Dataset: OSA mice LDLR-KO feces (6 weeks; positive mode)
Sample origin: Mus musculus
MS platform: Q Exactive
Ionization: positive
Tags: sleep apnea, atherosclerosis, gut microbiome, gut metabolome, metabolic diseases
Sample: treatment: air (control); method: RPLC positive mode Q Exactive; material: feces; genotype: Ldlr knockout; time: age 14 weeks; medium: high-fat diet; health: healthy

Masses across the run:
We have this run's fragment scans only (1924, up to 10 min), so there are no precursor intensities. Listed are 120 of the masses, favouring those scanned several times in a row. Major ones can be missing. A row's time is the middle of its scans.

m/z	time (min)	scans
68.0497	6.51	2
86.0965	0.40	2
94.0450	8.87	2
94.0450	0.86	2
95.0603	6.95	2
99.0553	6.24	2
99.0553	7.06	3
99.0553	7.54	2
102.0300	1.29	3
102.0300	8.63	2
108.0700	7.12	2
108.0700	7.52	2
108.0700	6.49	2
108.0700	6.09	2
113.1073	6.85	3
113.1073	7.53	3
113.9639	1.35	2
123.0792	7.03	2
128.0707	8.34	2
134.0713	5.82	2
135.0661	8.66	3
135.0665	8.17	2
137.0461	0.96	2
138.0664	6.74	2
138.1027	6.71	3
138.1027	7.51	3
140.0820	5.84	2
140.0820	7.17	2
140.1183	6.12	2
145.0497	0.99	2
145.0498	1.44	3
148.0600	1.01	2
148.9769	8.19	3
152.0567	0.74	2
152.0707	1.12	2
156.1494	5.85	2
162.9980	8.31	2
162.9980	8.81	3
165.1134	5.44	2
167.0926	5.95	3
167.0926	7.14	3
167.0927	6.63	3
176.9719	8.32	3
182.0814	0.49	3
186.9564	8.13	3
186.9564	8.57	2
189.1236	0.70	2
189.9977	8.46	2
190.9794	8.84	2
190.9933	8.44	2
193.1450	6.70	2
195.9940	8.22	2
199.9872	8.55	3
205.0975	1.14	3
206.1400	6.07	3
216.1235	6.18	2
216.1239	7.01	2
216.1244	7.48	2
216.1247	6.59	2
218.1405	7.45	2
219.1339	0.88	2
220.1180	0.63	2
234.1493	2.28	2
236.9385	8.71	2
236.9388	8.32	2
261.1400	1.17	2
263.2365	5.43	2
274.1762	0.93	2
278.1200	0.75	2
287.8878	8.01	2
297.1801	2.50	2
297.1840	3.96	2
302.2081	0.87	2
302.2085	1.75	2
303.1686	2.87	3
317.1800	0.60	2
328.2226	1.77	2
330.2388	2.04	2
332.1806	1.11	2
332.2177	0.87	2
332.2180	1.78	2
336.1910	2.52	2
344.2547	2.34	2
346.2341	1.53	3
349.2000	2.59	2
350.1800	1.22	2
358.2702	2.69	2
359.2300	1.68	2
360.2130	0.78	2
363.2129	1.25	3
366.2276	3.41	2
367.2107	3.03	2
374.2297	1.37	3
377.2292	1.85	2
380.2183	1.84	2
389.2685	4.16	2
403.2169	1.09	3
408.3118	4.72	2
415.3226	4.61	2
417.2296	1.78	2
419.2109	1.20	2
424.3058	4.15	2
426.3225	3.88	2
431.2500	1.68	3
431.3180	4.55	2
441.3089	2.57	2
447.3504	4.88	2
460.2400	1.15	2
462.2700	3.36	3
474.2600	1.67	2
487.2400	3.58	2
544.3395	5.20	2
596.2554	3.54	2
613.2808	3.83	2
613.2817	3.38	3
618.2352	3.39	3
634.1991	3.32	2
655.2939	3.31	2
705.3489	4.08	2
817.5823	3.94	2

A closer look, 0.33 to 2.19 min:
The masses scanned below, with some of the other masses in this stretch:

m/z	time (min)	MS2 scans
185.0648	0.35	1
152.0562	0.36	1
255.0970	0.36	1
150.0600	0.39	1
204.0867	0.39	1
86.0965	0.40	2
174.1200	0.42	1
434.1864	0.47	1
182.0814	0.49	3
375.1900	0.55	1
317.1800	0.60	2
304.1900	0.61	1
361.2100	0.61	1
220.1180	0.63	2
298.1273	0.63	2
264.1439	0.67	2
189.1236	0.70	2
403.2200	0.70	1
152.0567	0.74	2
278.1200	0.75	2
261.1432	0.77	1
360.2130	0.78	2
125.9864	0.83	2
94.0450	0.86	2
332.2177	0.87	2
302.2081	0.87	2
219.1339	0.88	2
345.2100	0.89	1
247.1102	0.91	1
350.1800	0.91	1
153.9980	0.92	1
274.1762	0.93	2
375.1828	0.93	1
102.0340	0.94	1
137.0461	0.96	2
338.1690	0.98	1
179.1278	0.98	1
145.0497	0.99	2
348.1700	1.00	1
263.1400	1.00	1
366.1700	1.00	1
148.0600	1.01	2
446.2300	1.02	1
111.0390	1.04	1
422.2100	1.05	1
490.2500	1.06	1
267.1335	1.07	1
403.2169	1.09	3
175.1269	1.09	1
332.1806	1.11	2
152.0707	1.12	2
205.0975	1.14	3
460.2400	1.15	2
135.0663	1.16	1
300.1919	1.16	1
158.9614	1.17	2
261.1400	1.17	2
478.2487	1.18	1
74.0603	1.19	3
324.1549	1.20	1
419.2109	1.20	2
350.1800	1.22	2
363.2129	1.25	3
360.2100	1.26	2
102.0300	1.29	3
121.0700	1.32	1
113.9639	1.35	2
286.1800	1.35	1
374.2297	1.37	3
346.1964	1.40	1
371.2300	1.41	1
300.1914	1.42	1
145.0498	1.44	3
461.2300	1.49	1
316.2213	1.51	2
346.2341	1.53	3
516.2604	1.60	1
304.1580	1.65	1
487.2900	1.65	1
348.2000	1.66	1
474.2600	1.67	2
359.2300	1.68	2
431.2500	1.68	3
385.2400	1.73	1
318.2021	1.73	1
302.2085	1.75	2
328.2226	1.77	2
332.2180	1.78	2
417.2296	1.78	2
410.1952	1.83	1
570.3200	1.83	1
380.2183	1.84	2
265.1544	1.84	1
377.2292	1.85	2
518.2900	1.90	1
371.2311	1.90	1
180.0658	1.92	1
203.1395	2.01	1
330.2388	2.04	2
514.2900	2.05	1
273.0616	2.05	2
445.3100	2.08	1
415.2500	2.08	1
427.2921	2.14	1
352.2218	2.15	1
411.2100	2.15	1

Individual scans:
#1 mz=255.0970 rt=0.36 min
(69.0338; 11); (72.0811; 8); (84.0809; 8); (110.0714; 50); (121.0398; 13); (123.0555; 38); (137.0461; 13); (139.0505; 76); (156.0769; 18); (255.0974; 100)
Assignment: Best ion formula, uncertain: C11H15N2O5+. (p = 0.78).
Annotated peaks:
255.0974 C11H15N2O5+ (precursor)
139.0505 C6H7N2O2+ loss of C5H8O3
123.0555 C6H7N2O+ loss of C5H8O4
121.0398 C6H5N2O+ loss of C5H10O4
84.0809 C5H10N+ loss of C6H5NO5
72.0811 C4H10N+ loss of C7H5NO5
69.0338 C4H5O+ loss of C7H10N2O4

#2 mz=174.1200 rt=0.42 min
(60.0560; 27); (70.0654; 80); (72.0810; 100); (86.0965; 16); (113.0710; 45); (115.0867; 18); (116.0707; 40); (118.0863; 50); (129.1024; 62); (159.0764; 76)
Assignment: No confident match or formula.

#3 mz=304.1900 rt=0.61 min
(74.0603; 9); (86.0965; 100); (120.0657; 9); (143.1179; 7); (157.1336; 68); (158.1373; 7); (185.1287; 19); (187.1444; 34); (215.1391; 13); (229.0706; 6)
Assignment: Small ions: 120.0657 C4H10NO3+, 86.0965 C5H12N+, 74.0603 C3H8NO+.

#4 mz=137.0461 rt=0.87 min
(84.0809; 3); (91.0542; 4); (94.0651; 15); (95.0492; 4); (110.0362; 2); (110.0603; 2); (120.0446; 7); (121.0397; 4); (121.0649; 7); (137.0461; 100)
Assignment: Likely formula C5H4N4O ([M+H]+, ion C5H5N4O+).

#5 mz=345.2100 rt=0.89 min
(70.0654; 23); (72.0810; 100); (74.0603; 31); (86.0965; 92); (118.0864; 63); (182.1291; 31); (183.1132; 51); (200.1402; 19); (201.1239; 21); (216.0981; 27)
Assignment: Small ions: 118.0864 C5H12NO2+, 86.0965 C5H12N+, 74.0603 C3H8NO+, 72.0810 C4H10N+, 70.0654 C4H8N+.

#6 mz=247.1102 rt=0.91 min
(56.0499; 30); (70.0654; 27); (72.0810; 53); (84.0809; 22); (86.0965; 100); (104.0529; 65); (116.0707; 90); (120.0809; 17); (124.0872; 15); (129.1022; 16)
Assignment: Tentatively Methionylproline, CSCCC(N)C(=O)N1CCCC1C(=O)O or a related isomer (C10H18N2O3S, [M+H]+). (p = 0.70). Class: Carboxylic acids and derivatives.
Annotated peaks:
129.1022 C6H13N2O+ loss of C4H6O2S
120.0809 C8H10N+
116.0707 C5H10NO2+ loss of C5H9NOS
104.0529 C4H10NS+ loss of C6H9NO3
86.0965 C5H12N+ loss of C5H7NO3S
84.0809 C5H10N+ loss of C5H9NO3S
72.0810 C4H10N+ loss of C6H9NO3S
70.0654 C4H8N+ loss of C6H11NO3S
56.0499 C3H6N+ loss of C7H13NO3S

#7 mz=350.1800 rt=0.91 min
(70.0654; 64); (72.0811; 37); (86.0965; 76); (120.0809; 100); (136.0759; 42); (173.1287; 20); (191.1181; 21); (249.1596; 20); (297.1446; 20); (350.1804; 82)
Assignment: Best ion formula, uncertain: C15H28NO8+. A better scan would help confirm this. (p = 0.74).
Annotated peaks:
350.1804 C15H28NO8+ (precursor)
136.0759 C8H10NO+
120.0809 C8H10N+
86.0965 C5H12N+
72.0811 C4H10N+
70.0654 C4H8N+

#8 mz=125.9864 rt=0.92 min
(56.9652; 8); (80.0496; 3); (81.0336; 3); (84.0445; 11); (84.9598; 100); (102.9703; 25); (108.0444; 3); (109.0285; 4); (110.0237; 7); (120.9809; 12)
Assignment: Reads as calcium adduct ion (CaC3H4NO2+). (p = 0.65)

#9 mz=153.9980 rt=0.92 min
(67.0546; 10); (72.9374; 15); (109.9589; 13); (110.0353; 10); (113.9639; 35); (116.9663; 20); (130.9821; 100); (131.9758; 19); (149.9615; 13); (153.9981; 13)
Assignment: Likely inorganic or metal-containing ion. (p = 0.80)

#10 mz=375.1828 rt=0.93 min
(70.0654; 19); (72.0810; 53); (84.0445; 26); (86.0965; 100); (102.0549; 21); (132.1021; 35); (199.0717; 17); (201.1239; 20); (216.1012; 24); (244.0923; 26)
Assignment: Small ions: 102.0549 C4H8NO2+, 86.0965 C5H12N+, 84.0445 C4H6NO+, 72.0810 C4H10N+, 70.0654 C4H8N+.

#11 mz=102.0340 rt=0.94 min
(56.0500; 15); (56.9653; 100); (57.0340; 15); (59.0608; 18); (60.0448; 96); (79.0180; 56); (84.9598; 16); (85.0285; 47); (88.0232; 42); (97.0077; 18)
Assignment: Unknown.

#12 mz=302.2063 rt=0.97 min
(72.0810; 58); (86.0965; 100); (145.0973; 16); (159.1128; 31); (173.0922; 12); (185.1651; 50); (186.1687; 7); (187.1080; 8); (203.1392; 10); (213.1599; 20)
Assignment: Tentatively Val-Ala-Ile, CCC(C)C(NC(=O)C(C)NC(=O)C(N)C(C)C)C(=O)O or a related isomer (C14H27N3O4, [M+H]+). (p = 0.51). Class: Polypeptides.
Annotated peaks:
213.1599 C11H21N2O2+ loss of C3H7NO2
203.1392 C9H19N2O3+ loss of C5H9NO
187.1080 C8H15N2O3+ loss of C6H13NO
185.1651 C10H21N2O+ loss of C4H7NO3
173.0922 C7H13N2O3+ loss of C7H15NO
159.1128 C7H15N2O2+ loss of C7H13NO2
145.0973 C6H13N2O2+ loss of C8H15NO2
86.0965 C5H12N+
72.0810 C4H10N+

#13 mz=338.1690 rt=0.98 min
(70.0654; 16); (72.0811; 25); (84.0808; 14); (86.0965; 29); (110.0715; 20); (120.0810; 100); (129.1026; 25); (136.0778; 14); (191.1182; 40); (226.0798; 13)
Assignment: Tentatively Thr-Ala-Phe, CC(NC(=O)C(N)C(C)O)C(=O)NC(Cc1ccccc1)C(=O)O or a related isomer (C16H23N3O5, [M+H]+). (p = 0.51).
Annotated peaks:
191.1182 C11H15N2O+ loss of C5H9NO4
129.1026 C6H13N2O+
120.0810 C8H10N+
110.0715 C5H8N3+
86.0965 C5H12N+
84.0808 C5H10N+
72.0811 C4H10N+
70.0654 C4H8N+

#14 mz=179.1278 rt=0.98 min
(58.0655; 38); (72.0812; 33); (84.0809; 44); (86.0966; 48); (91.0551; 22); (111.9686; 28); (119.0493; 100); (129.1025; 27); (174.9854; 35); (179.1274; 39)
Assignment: Small ions: 86.0966 C5H12N+, 84.0809 C5H10N+, 72.0812 C4H10N+, 58.0655 C3H8N+.

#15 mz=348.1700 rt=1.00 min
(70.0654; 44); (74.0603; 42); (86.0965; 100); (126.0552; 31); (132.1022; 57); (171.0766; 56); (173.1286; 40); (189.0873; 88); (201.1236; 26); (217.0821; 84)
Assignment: Small ions: 132.1022 C6H14NO2+, 86.0965 C5H12N+, 74.0603 C3H8NO+, 70.0654 C4H8N+.

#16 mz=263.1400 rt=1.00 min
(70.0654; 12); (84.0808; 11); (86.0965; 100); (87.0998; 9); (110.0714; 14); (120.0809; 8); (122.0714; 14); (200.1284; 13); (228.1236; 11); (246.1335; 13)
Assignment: Tentatively H-Ile-Met-OH, CCC(C)C(N)C(=O)NC(CCSC)C(=O)O or a related isomer (C11H22N2O3S, [M+H]+). (p = 0.67).
Annotated peaks:
200.1284 C10H18NO3+ loss of CH5NS
120.0809 C8H10N+
86.0965 C5H12N+ loss of C6H11NO3S
84.0808 C5H10N+ loss of C6H13NO3S
70.0654 C4H8N+ loss of C7H15NO3S

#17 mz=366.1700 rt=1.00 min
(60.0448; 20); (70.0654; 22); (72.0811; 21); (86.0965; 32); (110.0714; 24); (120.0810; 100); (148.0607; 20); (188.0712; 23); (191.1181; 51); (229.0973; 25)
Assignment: Small ions: 120.0810 C8H10N+, 86.0965 C5H12N+, 72.0811 C4H10N+, 70.0654 C4H8N+, 60.0448 C2H6NO+.

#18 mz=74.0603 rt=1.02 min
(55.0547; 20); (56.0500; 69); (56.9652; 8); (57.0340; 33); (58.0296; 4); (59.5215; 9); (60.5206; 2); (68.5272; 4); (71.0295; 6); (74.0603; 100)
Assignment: Likely formula C3H7NO ([M+H]+, ion C3H8NO+). (p = 0.99).
Chance of each structure for C3H7NO [M+H]+:
Aminoacetone, CC(=O)CN 0.13
Propanamide, CCC(N)=O 0.04
3-Aminopropanal, NCCC=O 0.03
something else 0.80
Annotated peaks:
74.0603 C3H8NO+ (precursor)
58.0296 C2H4NO+ loss of CH4
57.0340 C3H5O+ loss of NH3
56.0500 C3H6N+ loss of H2O

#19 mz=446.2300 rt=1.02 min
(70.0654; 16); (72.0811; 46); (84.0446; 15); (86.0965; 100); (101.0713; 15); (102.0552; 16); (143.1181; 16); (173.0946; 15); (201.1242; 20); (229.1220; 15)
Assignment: Small ions: 102.0552 C4H8NO2+, 101.0713 C4H9N2O+, 86.0965 C5H12N+, 84.0446 C4H6NO+, 72.0811 C4H10N+, 70.0654 C4H8N+.

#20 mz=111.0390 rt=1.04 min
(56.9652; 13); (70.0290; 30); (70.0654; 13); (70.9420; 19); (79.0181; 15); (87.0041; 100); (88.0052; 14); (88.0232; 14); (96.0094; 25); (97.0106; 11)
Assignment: Unassigned.

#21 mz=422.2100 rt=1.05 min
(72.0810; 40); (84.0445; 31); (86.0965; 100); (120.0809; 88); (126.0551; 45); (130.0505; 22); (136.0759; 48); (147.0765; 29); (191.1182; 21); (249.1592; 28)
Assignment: Tentative formulas, best first: C21H32N3O4S+ 0.09. Small ions: 147.0765 C5H11N2O3+, 130.0505 C5H8NO3+, 120.0809 C8H10N+, 86.0965 C5H12N+, 84.0445 C4H6NO+, 72.0810 C4H10N+.

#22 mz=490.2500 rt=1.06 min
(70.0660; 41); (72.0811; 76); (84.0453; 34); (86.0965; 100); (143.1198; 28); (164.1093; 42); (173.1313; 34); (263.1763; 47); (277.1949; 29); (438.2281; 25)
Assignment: Small ions: 86.0965 C5H12N+, 84.0453 C4H6NO+, 72.0811 C4H10N+, 70.0660 C4H8N+.

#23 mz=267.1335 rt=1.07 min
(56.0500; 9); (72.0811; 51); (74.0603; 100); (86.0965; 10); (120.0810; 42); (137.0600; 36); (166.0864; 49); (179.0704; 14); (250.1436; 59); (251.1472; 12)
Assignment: [M+H]+ of C13H18N2O4; probably H-Thr-Phe-OH, CC(O)C(N)C(=O)NC(Cc1ccccc1)C(=O)O or a near isomer. (p = 0.81). Class: Carboxylic acids and derivatives.
Annotated peaks:
179.0704 C10H11O3+ loss of C3H8N2O
166.0864 C9H12NO2+ loss of C4H7NO2
137.0600 C8H9O2+ loss of C5H10N2O2
120.0810 C8H10N+ loss of C5H9NO4
86.0965 C5H12N+ loss of C8H7NO4
74.0603 C3H8NO+ loss of C10H11NO3
72.0811 C4H10N+ loss of C9H9NO4
56.0500 C3H6N+

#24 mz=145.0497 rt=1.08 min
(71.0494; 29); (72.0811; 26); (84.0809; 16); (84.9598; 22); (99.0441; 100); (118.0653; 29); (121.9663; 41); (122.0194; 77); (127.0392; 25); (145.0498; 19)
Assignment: Precursor loses H2O to 127.0392, CH2O2 to 99.0441, C2H2O3 to 71.0494. Small ions: 71.0494 C4H7O+.

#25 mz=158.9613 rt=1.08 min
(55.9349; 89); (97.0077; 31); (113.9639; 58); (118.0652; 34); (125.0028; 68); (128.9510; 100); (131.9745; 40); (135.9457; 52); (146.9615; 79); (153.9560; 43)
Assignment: Likely salt cluster ion. (p = 0.80)

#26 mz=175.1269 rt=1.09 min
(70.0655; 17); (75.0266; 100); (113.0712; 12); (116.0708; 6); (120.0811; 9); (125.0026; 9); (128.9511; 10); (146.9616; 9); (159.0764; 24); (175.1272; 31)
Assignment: Best ion formula, uncertain: C8H19N2S+. (p = 0.72).
Annotated peaks:
175.1272 C8H19N2S+ (precursor)
75.0266 C3H7S+ loss of C5H12N2
70.0655 C4H8N+ loss of C4H11NS

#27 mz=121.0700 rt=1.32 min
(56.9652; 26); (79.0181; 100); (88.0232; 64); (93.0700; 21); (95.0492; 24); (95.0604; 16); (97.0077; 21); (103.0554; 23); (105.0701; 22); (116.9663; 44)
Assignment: Unassigned.

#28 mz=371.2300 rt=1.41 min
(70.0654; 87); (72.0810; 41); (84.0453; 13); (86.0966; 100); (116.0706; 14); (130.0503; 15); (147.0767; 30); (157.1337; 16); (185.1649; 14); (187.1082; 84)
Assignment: Best ion formula, uncertain: C17H31N4O5+. (p = 0.59).
Annotated peaks:
187.1082 C8H15N2O3+ loss of C9H16N2O2
185.1649 C10H21N2O+ loss of C7H10N2O4
157.1337 C8H17N2O+
147.0767 C5H11N2O3+
130.0503 C5H8NO3+
116.0706 C5H10NO2+
86.0966 C5H12N+
84.0453 C4H6NO+
72.0810 C4H10N+
70.0654 C4H8N+

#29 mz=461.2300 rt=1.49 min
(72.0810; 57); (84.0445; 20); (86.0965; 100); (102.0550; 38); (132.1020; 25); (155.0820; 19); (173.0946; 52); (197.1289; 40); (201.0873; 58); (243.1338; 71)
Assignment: Small ions: 102.0550 C4H8NO2+, 86.0965 C5H12N+, 84.0445 C4H6NO+, 72.0810 C4H10N+.

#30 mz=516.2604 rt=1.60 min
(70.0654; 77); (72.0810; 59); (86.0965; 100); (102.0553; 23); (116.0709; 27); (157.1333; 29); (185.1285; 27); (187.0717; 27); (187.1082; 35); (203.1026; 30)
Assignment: Small ions: 116.0709 C5H10NO2+, 102.0553 C4H8NO2+, 86.0965 C5H12N+, 72.0810 C4H10N+, 70.0654 C4H8N+.

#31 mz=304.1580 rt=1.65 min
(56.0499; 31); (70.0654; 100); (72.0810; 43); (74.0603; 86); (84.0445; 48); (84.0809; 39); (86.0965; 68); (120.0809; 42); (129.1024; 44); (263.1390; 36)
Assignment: Small ions: 120.0809 C8H10N+, 86.0965 C5H12N+, 84.0809 C5H10N+, 84.0445 C4H6NO+, 74.0603 C3H8NO+, 72.0810 C4H10N+, 70.0654 C4H8N+, 56.0499 C3H6N+.

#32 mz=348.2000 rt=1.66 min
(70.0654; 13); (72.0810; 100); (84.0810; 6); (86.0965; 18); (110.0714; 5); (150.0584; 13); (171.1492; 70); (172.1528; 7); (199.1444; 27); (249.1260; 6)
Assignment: Small ions: 86.0965 C5H12N+, 84.0810 C5H10N+, 72.0810 C4H10N+, 70.0654 C4H8N+.

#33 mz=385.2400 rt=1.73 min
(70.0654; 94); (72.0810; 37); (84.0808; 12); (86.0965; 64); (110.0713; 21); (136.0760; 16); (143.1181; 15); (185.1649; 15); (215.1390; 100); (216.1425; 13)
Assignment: Small ions: 136.0760 C8H10NO+, 86.0965 C5H12N+, 84.0808 C5H10N+, 72.0810 C4H10N+, 70.0654 C4H8N+.

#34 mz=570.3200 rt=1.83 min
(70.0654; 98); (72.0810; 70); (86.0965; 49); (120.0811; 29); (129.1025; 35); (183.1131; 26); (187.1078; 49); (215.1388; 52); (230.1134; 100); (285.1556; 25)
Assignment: Small ions: 120.0811 C8H10N+, 86.0965 C5H12N+, 72.0810 C4H10N+, 70.0654 C4H8N+.

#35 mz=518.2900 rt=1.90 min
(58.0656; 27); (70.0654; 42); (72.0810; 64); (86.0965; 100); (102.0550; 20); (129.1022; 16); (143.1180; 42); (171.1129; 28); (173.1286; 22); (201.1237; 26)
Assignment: Small ions: 102.0550 C4H8NO2+, 86.0965 C5H12N+, 72.0810 C4H10N+, 70.0654 C4H8N+, 58.0656 C3H8N+.

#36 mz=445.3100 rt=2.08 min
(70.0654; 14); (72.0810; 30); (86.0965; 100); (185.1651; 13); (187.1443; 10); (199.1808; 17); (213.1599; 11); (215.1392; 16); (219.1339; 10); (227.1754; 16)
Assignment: Tentative formulas, best first: C23H45N2O4S+ 0.13. Small ions: 86.0965 C5H12N+, 72.0810 C4H10N+, 70.0654 C4H8N+.

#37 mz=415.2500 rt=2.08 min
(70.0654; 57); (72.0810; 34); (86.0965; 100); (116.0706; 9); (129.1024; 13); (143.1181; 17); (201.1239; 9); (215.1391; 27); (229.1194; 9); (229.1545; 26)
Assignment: Small ions: 116.0706 C5H10NO2+, 86.0965 C5H12N+, 72.0810 C4H10N+, 70.0654 C4H8N+.

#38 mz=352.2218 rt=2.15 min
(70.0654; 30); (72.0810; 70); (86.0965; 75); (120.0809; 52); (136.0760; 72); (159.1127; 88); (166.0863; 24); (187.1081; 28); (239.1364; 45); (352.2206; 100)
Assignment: Best ion formula, uncertain: C16H31N3NaO4+. A better scan would help confirm this. (p = 0.52).
Annotated peaks:
352.2206 C16H31N3NaO4+ (precursor)
239.1364 C10H20N2NaO3+ loss of C6H11NO
187.1081 C8H15N2O3+ loss of C8H16NNaO
166.0863 C9H12NO2+
159.1127 C7H15N2O2+ loss of C9H16NNaO2
136.0760 C8H10NO+
120.0809 C8H10N+
86.0965 C5H12N+
72.0810 C4H10N+
70.0654 C4H8N+

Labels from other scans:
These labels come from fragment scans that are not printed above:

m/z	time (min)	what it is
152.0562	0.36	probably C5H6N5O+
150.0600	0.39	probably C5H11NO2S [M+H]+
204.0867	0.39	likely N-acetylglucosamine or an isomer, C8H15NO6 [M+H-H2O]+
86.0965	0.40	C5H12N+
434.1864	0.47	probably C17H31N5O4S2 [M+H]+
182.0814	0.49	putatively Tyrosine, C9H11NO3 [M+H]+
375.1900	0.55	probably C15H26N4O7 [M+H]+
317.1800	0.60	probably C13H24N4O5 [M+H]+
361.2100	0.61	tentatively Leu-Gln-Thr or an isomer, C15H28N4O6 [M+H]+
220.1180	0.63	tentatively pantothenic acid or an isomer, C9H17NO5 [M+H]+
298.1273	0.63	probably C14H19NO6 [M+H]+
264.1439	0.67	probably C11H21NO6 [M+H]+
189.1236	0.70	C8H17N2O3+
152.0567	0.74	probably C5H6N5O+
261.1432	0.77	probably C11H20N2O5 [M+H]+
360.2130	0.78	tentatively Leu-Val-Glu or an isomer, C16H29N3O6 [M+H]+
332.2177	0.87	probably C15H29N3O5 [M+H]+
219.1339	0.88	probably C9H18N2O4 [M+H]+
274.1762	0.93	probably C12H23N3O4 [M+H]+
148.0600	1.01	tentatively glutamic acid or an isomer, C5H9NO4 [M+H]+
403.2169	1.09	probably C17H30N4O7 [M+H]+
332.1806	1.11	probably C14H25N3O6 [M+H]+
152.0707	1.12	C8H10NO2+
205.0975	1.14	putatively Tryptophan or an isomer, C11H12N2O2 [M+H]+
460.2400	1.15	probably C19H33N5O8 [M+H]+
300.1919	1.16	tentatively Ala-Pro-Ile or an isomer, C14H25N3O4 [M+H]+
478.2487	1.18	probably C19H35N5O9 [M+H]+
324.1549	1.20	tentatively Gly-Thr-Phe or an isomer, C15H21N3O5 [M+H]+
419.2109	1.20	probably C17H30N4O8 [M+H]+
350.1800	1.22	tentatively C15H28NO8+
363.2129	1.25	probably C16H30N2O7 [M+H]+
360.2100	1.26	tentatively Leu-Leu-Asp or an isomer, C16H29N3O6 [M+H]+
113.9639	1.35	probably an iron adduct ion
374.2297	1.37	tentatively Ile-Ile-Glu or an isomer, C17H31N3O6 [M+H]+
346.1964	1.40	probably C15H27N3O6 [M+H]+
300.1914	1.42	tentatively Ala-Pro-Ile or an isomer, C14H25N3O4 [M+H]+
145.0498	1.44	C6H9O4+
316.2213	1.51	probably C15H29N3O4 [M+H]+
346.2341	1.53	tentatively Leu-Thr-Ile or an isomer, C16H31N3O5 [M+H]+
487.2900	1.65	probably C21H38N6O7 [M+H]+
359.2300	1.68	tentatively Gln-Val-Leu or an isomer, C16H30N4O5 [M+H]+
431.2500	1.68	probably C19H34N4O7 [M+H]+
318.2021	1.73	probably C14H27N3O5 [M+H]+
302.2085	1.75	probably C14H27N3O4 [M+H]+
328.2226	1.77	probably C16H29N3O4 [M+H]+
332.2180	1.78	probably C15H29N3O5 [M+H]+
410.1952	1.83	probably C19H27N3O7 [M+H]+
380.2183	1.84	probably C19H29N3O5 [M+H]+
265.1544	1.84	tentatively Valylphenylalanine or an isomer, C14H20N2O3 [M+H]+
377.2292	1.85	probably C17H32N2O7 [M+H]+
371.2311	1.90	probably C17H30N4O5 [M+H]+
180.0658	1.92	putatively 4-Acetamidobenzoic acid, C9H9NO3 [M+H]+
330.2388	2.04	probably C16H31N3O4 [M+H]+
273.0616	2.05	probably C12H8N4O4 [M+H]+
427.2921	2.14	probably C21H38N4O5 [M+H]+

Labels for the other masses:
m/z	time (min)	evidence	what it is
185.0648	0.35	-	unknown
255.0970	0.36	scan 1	tentatively C11H15N2O5+
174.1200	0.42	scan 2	unknown
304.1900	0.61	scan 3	unknown
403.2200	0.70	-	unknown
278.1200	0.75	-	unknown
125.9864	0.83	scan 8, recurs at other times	probably a calcium adduct ion (perhaps background, or a peak's tail)
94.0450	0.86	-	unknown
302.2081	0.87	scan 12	tentatively Val-Ala-Ile or an isomer, C14H27N3O4 [M+H]+
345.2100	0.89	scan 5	unknown
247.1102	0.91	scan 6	tentatively Methionylproline or an isomer, C10H18N2O3S [M+H]+
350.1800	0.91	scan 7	tentatively C15H28NO8+
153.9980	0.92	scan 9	probably an inorganic or metal-containing ion
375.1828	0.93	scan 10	unknown
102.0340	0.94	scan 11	unknown
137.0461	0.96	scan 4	probably C5H4N4O [M+H]+
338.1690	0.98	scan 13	tentatively Thr-Ala-Phe or an isomer, C16H23N3O5 [M+H]+
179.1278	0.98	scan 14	unknown
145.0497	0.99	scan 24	unknown
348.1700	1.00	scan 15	unknown
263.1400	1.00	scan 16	tentatively H-Ile-Met-OH or an isomer, C11H22N2O3S [M+H]+
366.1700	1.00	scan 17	unknown
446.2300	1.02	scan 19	unknown
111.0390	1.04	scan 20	unknown
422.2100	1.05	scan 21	unknown
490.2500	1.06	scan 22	unknown
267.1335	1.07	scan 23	likely H-Thr-Phe-OH or an isomer, C13H18N2O4 [M+H]+
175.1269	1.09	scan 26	tentatively C8H19N2S+
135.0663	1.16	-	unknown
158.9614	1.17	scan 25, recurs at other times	probably a salt cluster ion (perhaps background, or a peak's tail)
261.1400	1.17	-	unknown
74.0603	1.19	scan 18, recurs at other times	probably C3H7NO [M+H]+ (perhaps background, or a peak's tail)
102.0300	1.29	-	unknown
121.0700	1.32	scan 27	unknown
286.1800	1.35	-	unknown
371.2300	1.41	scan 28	tentatively C17H31N4O5+
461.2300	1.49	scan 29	unknown
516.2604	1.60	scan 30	unknown
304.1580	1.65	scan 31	unknown
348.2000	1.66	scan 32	unknown
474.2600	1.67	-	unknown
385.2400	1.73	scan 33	unknown
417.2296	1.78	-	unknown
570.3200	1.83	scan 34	unknown
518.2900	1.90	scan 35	unknown
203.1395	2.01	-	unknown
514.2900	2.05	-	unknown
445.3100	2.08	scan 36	unknown
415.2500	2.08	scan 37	unknown
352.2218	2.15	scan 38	tentatively C16H31N3NaO4+
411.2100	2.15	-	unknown